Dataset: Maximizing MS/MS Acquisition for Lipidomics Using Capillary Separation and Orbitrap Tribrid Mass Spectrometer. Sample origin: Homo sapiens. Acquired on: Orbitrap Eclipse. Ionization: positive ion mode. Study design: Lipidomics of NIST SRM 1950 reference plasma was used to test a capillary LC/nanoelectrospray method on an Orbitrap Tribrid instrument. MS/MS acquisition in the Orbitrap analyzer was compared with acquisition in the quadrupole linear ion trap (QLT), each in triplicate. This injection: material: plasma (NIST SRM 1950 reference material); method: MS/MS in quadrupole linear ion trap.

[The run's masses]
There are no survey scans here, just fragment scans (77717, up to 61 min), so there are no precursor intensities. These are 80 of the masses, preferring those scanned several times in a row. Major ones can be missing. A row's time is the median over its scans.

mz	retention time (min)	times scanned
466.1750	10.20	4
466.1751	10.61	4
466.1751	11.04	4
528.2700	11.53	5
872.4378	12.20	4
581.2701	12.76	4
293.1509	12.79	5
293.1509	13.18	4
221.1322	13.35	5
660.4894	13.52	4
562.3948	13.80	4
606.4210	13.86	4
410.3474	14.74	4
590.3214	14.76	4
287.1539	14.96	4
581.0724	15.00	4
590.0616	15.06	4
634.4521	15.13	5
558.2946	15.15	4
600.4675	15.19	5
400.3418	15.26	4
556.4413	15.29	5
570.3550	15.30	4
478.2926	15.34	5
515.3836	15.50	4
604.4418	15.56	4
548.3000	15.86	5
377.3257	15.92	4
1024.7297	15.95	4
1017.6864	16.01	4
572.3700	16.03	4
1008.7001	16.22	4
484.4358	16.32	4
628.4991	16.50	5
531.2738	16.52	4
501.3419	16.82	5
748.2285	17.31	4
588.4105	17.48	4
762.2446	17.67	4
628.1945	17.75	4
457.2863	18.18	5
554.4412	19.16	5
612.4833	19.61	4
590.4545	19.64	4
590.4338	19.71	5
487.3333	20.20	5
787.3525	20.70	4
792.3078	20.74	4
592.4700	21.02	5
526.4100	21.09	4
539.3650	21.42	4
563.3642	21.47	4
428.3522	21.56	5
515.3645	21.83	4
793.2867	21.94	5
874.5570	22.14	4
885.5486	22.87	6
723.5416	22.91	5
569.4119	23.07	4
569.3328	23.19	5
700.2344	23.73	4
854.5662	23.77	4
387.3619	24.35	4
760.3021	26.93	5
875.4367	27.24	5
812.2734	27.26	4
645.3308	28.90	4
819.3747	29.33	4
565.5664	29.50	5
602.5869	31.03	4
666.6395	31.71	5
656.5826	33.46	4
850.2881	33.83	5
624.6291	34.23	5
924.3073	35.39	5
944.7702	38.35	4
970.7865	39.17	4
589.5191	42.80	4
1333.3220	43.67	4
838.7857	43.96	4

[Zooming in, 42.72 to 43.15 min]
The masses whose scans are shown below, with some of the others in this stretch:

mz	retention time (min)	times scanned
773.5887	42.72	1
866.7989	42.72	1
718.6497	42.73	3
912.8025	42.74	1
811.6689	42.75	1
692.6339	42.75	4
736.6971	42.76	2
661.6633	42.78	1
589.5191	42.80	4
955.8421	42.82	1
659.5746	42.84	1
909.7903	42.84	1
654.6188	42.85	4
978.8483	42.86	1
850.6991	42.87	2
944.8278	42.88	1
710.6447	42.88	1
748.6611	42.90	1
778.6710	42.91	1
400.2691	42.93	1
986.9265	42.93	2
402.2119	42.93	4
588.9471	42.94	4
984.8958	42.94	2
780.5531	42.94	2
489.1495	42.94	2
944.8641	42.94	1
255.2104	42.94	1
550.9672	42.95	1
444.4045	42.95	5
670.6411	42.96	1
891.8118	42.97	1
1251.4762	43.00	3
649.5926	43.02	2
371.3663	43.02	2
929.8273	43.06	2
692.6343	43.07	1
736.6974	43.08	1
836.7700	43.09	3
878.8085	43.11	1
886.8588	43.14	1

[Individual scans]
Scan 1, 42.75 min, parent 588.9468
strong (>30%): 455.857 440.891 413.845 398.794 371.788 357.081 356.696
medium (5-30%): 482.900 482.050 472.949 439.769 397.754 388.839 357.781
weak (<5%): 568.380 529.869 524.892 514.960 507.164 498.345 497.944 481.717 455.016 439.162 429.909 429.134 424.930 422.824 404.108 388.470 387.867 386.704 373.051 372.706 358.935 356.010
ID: Likely inorganic or metal-containing ion. (p = 0.65)

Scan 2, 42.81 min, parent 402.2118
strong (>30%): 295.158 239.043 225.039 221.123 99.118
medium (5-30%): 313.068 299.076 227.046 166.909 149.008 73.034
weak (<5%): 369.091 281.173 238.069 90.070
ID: Likely siloxane background ion. A better scan would help confirm this. (p = 0.93)

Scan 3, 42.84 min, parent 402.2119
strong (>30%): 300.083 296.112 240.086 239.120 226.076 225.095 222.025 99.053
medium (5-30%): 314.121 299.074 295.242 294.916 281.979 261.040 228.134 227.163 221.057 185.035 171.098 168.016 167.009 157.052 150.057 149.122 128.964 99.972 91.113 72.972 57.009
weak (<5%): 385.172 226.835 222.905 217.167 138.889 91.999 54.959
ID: Likely siloxane background ion. A better scan would help confirm this. (p = 0.93)

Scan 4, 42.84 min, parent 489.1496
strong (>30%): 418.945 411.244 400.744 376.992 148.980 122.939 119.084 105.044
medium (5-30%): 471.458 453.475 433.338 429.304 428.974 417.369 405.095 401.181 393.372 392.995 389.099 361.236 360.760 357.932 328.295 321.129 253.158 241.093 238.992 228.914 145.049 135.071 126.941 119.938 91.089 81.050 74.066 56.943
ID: Unassigned.

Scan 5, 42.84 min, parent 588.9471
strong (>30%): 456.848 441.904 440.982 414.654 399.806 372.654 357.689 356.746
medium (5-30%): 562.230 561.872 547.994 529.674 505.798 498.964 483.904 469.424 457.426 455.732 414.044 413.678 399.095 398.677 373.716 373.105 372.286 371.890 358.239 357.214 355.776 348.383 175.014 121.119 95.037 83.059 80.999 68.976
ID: Likely inorganic or metal-containing ion. (p = 0.65)

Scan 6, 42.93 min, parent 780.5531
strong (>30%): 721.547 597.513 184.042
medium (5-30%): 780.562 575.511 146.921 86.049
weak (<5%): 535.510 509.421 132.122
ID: Ion formula probably C42H80NNaO8P+. This ion alone may not settle the call.

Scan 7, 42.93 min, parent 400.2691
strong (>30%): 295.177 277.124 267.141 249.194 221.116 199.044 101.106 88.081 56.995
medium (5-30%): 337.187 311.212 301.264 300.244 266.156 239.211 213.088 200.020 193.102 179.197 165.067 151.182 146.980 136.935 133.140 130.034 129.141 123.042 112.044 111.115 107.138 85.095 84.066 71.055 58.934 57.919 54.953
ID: Ion formula probably C21H38NO6+. Some main peaks are unassigned, so the spectrum may be mixed.

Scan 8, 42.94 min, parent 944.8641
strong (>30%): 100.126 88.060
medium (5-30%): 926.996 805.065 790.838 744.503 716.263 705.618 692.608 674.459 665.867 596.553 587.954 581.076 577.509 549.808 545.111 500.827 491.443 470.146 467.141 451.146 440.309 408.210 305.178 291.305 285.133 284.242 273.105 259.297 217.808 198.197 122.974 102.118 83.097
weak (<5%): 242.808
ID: Ion formula probably C60H114NO6+.

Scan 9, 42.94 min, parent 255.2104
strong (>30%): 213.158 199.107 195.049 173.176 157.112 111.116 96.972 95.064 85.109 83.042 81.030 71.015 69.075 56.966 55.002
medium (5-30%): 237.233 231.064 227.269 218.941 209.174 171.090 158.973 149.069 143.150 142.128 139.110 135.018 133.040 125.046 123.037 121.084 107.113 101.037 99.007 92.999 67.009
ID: Not annotated.

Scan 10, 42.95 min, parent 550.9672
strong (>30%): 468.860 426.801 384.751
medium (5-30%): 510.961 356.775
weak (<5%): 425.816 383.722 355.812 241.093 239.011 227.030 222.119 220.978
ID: Likely inorganic or metal-containing ion. (p = 0.65)

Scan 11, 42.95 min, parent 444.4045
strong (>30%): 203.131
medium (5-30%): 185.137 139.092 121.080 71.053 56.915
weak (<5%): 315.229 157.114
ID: The ion is C26H54NO4+. A better scan would help confirm this.

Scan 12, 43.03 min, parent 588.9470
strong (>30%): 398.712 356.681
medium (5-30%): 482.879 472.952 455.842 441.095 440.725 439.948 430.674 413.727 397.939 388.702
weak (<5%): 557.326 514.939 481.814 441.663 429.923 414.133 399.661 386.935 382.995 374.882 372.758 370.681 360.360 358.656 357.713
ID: Likely inorganic or metal-containing ion. (p = 0.65)

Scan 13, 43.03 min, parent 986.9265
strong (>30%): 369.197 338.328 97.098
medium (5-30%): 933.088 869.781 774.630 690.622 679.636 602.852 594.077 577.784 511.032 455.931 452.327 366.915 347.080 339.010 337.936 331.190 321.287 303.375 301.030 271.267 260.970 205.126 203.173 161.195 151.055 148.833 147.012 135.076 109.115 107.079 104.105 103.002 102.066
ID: Unassigned.

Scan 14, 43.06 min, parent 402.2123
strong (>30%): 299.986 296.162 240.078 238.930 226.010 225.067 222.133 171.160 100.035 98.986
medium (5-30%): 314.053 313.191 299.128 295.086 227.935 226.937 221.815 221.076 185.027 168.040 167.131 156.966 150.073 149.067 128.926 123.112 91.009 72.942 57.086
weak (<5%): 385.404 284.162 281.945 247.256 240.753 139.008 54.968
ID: Likely siloxane background ion. A better scan would help confirm this. (p = 0.93)

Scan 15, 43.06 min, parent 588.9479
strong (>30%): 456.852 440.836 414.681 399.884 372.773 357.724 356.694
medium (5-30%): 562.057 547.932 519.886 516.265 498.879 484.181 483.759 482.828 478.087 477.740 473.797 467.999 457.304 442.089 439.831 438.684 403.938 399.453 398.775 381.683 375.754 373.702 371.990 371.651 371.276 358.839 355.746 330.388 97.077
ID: Likely inorganic or metal-containing ion. (p = 0.65)

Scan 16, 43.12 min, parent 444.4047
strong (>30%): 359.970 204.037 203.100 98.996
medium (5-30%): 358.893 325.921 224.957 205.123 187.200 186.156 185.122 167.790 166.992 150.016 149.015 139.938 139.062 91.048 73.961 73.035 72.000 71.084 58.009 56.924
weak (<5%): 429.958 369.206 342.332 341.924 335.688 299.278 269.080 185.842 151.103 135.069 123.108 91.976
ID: Ion formula probably C26H54NO4+. Some main peaks are unassigned, so the spectrum may be mixed.

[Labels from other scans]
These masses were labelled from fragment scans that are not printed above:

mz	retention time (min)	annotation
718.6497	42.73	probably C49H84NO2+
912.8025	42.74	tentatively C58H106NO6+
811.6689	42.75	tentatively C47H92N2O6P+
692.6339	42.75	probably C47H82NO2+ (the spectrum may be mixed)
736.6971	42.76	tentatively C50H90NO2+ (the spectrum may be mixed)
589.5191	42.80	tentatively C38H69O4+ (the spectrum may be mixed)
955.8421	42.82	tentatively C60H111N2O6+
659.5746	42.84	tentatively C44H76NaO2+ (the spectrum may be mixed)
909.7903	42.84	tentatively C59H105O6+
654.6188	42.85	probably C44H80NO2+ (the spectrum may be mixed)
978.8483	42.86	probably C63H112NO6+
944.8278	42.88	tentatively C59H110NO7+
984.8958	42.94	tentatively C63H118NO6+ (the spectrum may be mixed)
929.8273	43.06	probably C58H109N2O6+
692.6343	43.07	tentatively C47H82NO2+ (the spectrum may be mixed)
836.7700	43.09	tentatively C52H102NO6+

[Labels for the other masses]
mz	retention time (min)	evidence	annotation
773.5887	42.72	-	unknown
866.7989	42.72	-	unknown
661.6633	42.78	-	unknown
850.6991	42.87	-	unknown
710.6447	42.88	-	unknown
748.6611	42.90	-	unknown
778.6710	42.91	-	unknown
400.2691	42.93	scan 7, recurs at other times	tentatively C21H38NO6+ (the spectrum may be mixed) (perhaps background, or a peak's tail)
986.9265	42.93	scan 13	unknown
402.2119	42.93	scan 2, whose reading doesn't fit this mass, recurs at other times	unknown (perhaps background, or a peak's tail)
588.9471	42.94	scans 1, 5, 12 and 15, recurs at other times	probably an inorganic or metal-containing ion (perhaps background, or a peak's tail)
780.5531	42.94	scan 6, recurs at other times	tentatively C42H80NNaO8P+ (perhaps background, or a peak's tail)
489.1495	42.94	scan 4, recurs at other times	unknown (perhaps background, or a peak's tail)
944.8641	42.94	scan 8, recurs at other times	tentatively C60H114NO6+ (perhaps background, or a peak's tail)
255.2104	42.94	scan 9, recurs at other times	unknown (perhaps background, or a peak's tail)
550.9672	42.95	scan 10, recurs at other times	probably an inorganic or metal-containing ion (perhaps background, or a peak's tail)
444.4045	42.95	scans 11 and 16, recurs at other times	probably C26H54NO4+ (perhaps background, or a peak's tail)
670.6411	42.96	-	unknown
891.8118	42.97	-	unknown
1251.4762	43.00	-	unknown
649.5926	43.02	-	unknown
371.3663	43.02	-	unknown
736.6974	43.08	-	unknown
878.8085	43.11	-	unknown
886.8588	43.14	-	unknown